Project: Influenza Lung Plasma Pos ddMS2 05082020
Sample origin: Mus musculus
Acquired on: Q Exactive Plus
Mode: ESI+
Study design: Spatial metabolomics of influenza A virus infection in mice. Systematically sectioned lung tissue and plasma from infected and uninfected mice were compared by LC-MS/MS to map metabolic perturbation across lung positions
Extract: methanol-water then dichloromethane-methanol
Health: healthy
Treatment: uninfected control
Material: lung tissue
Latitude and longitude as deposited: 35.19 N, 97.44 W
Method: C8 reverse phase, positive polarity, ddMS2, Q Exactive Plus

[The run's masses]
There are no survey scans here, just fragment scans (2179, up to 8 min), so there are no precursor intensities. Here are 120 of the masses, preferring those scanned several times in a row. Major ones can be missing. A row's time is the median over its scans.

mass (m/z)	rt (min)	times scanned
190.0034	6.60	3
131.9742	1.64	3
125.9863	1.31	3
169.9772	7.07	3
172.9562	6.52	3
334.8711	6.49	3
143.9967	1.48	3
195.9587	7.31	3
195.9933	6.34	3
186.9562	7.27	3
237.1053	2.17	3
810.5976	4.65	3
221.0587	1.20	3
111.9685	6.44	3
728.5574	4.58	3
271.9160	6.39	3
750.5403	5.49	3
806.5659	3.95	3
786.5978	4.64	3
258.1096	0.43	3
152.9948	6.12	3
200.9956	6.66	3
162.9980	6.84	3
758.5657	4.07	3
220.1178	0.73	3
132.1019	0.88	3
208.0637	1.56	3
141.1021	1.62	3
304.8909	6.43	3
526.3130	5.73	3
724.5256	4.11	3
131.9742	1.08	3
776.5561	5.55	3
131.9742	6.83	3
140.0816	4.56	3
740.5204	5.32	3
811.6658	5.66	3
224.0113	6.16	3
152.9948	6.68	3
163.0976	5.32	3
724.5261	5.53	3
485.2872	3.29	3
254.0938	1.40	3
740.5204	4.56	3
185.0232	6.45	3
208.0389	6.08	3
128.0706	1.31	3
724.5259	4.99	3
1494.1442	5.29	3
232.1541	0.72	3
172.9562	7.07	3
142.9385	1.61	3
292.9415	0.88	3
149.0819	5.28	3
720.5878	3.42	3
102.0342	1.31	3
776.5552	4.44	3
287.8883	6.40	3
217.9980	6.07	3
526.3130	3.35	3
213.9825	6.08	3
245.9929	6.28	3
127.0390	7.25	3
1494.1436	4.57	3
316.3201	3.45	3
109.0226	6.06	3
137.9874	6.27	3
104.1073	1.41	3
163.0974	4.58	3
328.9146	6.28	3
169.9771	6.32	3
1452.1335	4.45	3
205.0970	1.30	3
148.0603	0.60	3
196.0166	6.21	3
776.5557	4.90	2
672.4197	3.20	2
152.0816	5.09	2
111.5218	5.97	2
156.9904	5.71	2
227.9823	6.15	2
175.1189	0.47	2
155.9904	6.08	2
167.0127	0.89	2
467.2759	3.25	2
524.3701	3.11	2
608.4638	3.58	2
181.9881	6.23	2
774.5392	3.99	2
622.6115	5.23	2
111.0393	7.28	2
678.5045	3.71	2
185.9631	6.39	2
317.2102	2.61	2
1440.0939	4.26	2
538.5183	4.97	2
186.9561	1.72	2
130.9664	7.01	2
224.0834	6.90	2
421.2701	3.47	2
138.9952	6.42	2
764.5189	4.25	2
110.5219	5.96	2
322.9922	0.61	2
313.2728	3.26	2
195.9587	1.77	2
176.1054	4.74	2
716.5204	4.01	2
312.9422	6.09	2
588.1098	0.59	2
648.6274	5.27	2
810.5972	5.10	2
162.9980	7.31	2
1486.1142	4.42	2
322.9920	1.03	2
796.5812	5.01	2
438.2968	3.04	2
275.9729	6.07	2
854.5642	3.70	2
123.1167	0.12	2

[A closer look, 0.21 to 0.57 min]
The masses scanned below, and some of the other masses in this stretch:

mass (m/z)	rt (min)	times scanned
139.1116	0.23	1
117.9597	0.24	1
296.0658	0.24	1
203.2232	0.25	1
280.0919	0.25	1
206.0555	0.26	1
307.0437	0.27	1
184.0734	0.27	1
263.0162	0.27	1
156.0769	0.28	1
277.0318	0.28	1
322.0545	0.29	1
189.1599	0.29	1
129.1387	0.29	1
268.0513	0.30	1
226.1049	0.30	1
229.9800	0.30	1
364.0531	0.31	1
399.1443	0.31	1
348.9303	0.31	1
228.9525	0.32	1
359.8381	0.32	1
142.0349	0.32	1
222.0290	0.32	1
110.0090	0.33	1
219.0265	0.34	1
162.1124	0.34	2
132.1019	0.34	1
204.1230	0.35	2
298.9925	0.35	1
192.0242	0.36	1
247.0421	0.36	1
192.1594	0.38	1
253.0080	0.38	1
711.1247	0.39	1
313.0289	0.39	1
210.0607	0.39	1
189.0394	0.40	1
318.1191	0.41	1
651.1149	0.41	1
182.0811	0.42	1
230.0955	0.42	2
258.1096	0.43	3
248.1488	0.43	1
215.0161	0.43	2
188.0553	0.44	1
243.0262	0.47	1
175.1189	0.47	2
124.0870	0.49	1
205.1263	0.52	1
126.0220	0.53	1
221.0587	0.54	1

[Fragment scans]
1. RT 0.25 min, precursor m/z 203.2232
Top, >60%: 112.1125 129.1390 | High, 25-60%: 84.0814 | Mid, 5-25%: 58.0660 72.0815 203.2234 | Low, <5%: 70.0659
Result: Composition C10H27N4+; not identified further. Estimated probability 1.00.
Assigned peaks: 203.2234 C10H27N4+ (precursor) | 129.1390 C7H17N2+ loss of C3H10N2 | 84.0814 C5H10N+ | 72.0815 C4H10N+ loss of C6H17N3 | 58.0660 C3H8N+ loss of C7H19N3

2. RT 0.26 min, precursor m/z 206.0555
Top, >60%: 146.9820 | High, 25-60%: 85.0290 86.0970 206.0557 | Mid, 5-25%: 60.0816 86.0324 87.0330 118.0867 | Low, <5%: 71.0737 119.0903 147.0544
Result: Tentatively Phosphocholine, C[N+](C)(C)CCOP(=O)([O-])O (C5H14NO4P, [M+Na]+). Estimated probability 0.66.
Chance of each structure for C5H14NO4P [M+Na]+: Phosphocholine, C[N+](C)(C)CCOP(=O)([O-])O: 66% | none of these: 34%
Assigned peaks: 206.0557 C5H14NNaO4P+ (precursor) | 146.9820 C2H5NaO4P+ loss of C3H9N | 86.0970 C5H12N+ loss of H2NaO4P | 60.0816 C3H10N+ loss of C2H4NaO4P

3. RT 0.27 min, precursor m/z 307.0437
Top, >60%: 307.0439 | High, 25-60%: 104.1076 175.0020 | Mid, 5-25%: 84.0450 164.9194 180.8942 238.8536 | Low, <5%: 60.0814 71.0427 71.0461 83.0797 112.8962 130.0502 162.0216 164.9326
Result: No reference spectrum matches. Formula: undetermined. Neutral losses: C5H8O4 to 175.0020. Fragments with one fitting formula: 130.0502 C5H8NO3+, 104.1076 C5H14NO+, 84.0450 C4H6NO+, 60.0814 C3H10N+.

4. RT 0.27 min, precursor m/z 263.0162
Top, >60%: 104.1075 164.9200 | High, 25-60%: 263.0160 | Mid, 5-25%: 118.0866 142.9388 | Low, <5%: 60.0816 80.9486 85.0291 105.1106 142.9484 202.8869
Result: Likely inorganic or metal-containing ion. This scan alone may not settle the call. Estimated probability 0.78.

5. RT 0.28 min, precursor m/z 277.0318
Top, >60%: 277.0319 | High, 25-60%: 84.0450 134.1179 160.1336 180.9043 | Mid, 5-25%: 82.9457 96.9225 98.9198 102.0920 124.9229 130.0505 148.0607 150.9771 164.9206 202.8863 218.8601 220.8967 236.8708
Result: Likely inorganic or metal-containing ion. This scan alone may not settle the call. Estimated probability 0.78.

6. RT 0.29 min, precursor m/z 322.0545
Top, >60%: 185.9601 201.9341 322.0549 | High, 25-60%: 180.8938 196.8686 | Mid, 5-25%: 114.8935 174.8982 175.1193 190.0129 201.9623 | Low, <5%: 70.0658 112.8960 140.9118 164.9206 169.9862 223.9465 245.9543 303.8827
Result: Likely inorganic or metal-containing ion. Estimated probability 0.80.

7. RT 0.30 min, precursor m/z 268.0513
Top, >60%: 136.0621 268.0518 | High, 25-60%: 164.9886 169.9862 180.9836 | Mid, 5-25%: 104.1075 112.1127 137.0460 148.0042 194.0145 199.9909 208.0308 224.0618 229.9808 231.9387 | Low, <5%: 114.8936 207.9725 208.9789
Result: Composition C9H15KN3O2S+; not identified further. Another ion of the same compound would help confirm this.

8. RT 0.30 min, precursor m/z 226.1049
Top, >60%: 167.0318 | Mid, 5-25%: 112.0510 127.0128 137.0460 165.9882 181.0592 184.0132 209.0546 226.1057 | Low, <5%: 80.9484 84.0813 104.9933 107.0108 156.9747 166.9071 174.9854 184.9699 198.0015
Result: Likely Acetylcarnitine, CC(=O)OC(CC(=O)O)C[N+](C)(C)C (C9H17NO4, [M+Na]+). This scan alone may not settle the call. Estimated probability 0.80.
Chance of each structure for C9H18NO4 [M+Na]+: Acetylcarnitine, CC(=O)OC(CC(=O)O)C[N+](C)(C)C: 80% | none of these: 20%
Assigned peaks: 226.1057 C9H17NNaO4+ (precursor) | 167.0318 C6H8NaO4+ loss of C3H9N

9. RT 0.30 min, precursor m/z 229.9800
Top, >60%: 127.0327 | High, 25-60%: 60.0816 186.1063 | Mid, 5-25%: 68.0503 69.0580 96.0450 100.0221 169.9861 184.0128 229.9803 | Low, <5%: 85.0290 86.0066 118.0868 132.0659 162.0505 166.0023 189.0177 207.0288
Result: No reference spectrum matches. Formula: undetermined.

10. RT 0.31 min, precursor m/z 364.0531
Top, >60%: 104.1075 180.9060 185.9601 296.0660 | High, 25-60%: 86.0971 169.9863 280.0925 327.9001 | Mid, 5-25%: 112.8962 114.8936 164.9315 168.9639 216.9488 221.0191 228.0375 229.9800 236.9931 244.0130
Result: Best ion formula, uncertain: C9H21KNNaO8P+. Another ion of the same compound would help confirm this.

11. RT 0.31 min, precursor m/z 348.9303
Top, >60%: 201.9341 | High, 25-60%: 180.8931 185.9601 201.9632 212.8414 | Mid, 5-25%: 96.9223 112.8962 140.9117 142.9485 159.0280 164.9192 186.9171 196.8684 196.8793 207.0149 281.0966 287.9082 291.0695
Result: Likely inorganic or metal-containing ion. Estimated probability 0.65.

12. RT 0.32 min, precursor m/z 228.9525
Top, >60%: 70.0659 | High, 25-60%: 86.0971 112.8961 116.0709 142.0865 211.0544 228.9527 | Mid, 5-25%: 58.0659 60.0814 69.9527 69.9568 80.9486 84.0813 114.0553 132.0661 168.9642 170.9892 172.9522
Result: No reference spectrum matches. Formula: undetermined.

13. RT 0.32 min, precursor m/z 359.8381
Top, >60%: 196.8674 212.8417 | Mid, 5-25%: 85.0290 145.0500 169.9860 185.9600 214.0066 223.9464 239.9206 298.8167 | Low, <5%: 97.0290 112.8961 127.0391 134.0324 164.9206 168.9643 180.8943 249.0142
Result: Likely inorganic or metal-containing ion. Estimated probability 0.65.

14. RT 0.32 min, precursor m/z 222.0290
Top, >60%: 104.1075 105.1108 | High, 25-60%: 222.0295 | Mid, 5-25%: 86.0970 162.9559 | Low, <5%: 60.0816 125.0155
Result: Elutes with scan 2, and together they fit one molecule, C5H14NO4P, as [M+Na]+ there and [M+K]+ here. Likely Phosphocholine, C[N+](C)(C)CCOP(=O)([O-])O (C5H14NO4P, [M+K]+). Estimated probability 0.81. Likely class: Organic phosphoric acids and derivatives.
Chance of each structure for C5H14NO4P [M+K]+: Phosphocholine, C[N+](C)(C)CCOP(=O)([O-])O: 81% | none of these: 19%
Assigned peaks: 222.0295 C5H14KNO4P+ (precursor) | 162.9559 C2H5KO4P+ loss of C3H9N | 104.1075 C5H14NO+ choline | 86.0970 C5H12N+ loss of H2KO4P

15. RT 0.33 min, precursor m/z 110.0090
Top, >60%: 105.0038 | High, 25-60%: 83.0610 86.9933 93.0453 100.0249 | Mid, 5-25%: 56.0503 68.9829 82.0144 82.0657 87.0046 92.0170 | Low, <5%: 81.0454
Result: Probably not a sample metabolite as such: magnesium adduct ion, MgC3H4NO2+. Estimated probability 0.80.

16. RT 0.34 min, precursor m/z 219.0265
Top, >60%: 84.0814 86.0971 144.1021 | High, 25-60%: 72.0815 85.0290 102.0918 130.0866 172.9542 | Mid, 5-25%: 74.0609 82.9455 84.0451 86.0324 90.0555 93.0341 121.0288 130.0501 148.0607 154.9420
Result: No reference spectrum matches. Formula: undetermined. Fragments with one fitting formula: 130.0501 C5H8NO3+, 93.0341 C6H5O+, 90.0555 C3H8NO2+, 85.0290 C4H5O2+, 84.0451 C4H6NO+.

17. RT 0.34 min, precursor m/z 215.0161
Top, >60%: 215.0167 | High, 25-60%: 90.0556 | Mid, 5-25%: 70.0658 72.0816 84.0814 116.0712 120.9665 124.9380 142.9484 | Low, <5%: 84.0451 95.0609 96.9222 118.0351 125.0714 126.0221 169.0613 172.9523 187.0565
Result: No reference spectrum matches. Formula: undetermined.

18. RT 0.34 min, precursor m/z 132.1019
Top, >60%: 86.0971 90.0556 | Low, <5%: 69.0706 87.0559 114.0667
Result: [M+H]+ of C6H13NO2; a weak lead is Leucine, CC(C)CC(N)C(=O)O or something close to it. Estimated probability 0.55. Likely class: Carboxylic acids and derivatives.
Assigned peaks: 90.0556 C3H8NO2+ loss of C3H6 | 86.0971 C5H12N+ loss of CH2O2

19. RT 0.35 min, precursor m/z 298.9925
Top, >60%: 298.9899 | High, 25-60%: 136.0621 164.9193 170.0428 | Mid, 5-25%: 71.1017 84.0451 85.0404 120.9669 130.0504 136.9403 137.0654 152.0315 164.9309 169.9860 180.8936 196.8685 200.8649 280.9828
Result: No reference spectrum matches. Formula: undetermined. Neutral losses: H2O to 280.9828, C6H10O5 to 136.9403. Fragments with one fitting formula: 85.0404 C3H5N2O+, 84.0451 C4H6NO+.

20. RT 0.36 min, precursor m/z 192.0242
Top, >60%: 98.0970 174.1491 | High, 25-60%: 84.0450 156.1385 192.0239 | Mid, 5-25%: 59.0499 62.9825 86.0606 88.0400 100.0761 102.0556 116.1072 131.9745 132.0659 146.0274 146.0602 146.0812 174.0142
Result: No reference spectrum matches. Formula: undetermined. Neutral losses: H2O to 174.0142, C5H7NO3 to 62.9825.

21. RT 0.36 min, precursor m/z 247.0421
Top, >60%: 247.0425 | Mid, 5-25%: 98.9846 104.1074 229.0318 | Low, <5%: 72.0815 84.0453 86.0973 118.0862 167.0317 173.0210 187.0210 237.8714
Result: Best ion formula, uncertain: C7H12NaO8+. This scan alone may not settle the call. Estimated probability 0.80.
Assigned peaks: 247.0425 C7H12NaO8+ (precursor) | 229.0318 C7H10NaO7+ loss of H2O | 167.0317 C6H8NaO4+ loss of CH4O4

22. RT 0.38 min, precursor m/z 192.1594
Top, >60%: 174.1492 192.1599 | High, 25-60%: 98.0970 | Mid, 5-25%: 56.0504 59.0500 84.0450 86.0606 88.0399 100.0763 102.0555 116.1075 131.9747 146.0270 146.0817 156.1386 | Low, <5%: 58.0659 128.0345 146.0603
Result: Tentatively Triisopropanolamine, CC(O)CN(CC(C)O)CC(C)O (C9H21NO3, [M+H]+). Estimated probability 0.53.
Chance of each structure for C9H21NO3 [M+H]+: Triisopropanolamine, CC(O)CN(CC(C)O)CC(C)O: 53% | 1-[2-hydroxypropan-2-yl(1-hydroxypropyl)amino]propan-1-ol, CCC(O)N(C(O)CC)C(C)(C)O: 4% | none of these: 43%
Assigned peaks: 192.1599 C9H22NO3+ (precursor) | 174.1492 C9H20NO2+ loss of H2O | 156.1386 C9H18NO+ loss of 2 H2O | 116.1075 C6H14NO+ loss of C3H8O2 | 102.0555 C4H8NO2+ | 100.0763 C5H10NO+ | 98.0970 C6H12N+ | 88.0399 C3H6NO2+ | 86.0606 C4H8NO+ | 84.0450 C4H6NO+ | 59.0500 C3H7O+ loss of C6H15NO2 | 58.0659 C3H8N+ loss of C6H14O3 | 56.0504 C3H6N+

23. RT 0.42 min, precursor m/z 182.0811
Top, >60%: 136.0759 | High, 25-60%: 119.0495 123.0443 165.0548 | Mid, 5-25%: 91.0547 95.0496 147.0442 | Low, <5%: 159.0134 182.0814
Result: Composition C9H12NO3+; not identified further. Estimated probability 1.00.
Assigned peaks: 182.0814 C9H12NO3+ (precursor) | 165.0548 C9H9O3+ loss of NH3 | 147.0442 C9H7O2+ loss of H2O + NH3 | 136.0759 C8H10NO+ loss of CH2O2 | 123.0443 C7H7O2+ loss of C2H5NO | 119.0495 C8H7O+ loss of CH5NO2 | 95.0496 C6H7O+ loss of C3H5NO2 | 91.0547 C7H7+ loss of C2H5NO3

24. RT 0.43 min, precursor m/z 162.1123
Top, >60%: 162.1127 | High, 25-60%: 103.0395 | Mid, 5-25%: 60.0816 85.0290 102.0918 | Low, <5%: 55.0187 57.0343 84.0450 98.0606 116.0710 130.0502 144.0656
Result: Composition C7H16NO3+; not identified further. Estimated probability 1.00.
Assigned peaks: 162.1127 C7H16NO3+ (precursor) | 116.0710 C5H10NO2+ loss of C2H6O | 103.0395 C4H7O3+ loss of C3H9N | 102.0918 C5H12NO+ loss of C2H4O2 | 98.0606 C5H8NO+ | 85.0290 C4H5O2+ | 84.0450 C4H6NO+ | 60.0816 C3H10N+ loss of C4H6O3

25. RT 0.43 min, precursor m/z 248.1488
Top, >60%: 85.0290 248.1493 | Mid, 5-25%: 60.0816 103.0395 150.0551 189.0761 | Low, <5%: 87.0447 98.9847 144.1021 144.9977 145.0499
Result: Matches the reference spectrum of CAR 4:0;O: C11H21NO5, ion [M+H]+. The places of the oxygens and of any double bond are not determined.
Assigned peaks: 248.1493 C11H22NO5+ (precursor) | 189.0761 C8H13O5+ loss of C3H9N | 144.1021 C7H14NO2+ loss of C4H8O3 | 103.0395 C4H7O3+ loss of C7H15NO2 | 85.0290 C4H5O2+ loss of C7H17NO3 | 60.0816 C3H10N+ loss of C8H12O5

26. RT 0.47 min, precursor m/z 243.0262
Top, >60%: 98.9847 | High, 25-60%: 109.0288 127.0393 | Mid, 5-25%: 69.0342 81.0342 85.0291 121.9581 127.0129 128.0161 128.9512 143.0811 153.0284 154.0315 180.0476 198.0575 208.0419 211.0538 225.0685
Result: Composition C6H12O8P+; not identified further. Estimated probability 1.00.
Assigned peaks: 127.0393 C6H7O3+ | 109.0288 C6H5O2+ | 98.9847 H4O4P+ loss of C6H8O4 | 85.0291 C4H5O2+ loss of C2H7O6P | 81.0342 C5H5O+ | 69.0342 C4H5O+ loss of C2H7O7P

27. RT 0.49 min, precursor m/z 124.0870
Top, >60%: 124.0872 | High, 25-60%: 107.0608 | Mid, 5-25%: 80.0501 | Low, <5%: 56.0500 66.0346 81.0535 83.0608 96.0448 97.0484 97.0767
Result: Composition C6H10N3+; not identified further. Estimated probability 1.00.
Assigned peaks: 124.0872 C6H10N3+ (precursor) | 107.0608 C6H7N2+ loss of NH3 | 97.0767 C5H9N2+ loss of HCN | 80.0501 C5H6N+ loss of CH4N2 | 66.0346 C4H4N+ loss of C2H6N2

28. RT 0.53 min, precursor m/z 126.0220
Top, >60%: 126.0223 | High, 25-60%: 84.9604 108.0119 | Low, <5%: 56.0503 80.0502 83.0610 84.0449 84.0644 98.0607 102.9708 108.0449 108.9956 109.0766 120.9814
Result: Best structure, with high confidence: Taurine, NCCS(=O)(=O)O (C2H7NO3S, [M+H]+). Estimated probability 0.95. Likely class: Organic sulfonic acids and derivatives.
Chance of each structure for C2H7NO3S [M+H]+: Taurine, NCCS(=O)(=O)O: 95% | none of these: 5%
Assigned peaks: 126.0223 C2H8NO3S+ (precursor) | 108.0119 C2H6NO2S+ loss of H2O

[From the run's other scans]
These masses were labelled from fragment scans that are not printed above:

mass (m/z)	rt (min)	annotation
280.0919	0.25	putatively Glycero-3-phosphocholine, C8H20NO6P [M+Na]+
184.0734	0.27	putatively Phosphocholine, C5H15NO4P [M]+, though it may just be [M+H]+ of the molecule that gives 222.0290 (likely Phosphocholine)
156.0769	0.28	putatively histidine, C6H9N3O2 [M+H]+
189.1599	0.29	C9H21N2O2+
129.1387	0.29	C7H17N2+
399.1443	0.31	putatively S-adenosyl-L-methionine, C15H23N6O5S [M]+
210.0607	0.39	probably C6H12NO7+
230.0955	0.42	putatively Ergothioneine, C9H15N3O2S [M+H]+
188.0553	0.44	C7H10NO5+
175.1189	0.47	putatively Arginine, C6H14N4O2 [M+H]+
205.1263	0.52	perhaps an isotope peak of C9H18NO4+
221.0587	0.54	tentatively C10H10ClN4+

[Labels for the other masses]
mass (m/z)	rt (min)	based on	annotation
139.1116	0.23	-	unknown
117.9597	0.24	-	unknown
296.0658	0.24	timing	probably [M+K]+ of the molecule that gives 280.0919 (putatively Glycero-3-phosphocholine)
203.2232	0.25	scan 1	C10H27N4+
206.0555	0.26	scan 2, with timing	probably [M+Na]+ of the molecule that gives 222.0290 (likely Phosphocholine)
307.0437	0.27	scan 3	unknown
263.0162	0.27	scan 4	probably an inorganic or metal-containing ion
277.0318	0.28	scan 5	probably an inorganic or metal-containing ion
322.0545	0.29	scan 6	probably an inorganic or metal-containing ion
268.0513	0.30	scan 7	probably C9H15KN3O2S+
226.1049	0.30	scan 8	likely Acetylcarnitine, C9H17NO4 [M+Na]+
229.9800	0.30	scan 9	unknown
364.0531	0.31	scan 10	tentatively C9H21KNNaO8P+
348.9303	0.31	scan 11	probably an inorganic or metal-containing ion
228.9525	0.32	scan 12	unknown
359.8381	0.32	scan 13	probably an inorganic or metal-containing ion
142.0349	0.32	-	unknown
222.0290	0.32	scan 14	likely Phosphocholine, C5H14NO4P [M+K]+
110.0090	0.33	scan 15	probably a magnesium adduct ion
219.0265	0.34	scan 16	unknown
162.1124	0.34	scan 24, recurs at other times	C7H16NO3+ (perhaps background, or a peak's tail)
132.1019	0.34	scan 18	tentatively Leucine or an isomer, C6H13NO2 [M+H]+
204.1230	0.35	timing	probably [M+H]+ of the molecule that gives 226.1049 (likely Acetylcarnitine)
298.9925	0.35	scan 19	unknown
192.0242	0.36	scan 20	unknown
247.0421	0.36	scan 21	tentatively C7H12NaO8+
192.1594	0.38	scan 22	tentatively Triisopropanolamine, C9H21NO3 [M+H]+, usually a lab contaminant
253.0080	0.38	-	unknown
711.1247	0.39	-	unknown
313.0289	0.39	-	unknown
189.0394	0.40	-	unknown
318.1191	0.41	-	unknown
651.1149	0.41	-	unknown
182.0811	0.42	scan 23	C9H12NO3+
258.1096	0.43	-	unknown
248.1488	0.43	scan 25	putatively CAR 4:0;O, C11H21NO5 [M+H]+
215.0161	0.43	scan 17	unknown
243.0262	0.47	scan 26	C6H12O8P+
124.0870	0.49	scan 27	C6H10N3+
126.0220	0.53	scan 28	Taurine, C2H7NO3S [M+H]+

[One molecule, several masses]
- At 0.25 min, 2 masses probably come from one molecule, putatively Glycero-3-phosphocholine (C8H20NO6P): 280.0919 [M+Na]+ and 296.0658 [M+K]+.
- At 0.30 min, 2 masses probably come from one molecule, likely Acetylcarnitine (C9H17NO4): 226.1049 [M+Na]+ and 204.1230 [M+H]+.
- At 0.32 min, 2 masses probably come from one molecule, likely Phosphocholine (C5H14NO4P): 222.0290 [M+K]+ and 206.0555 [M+Na]+.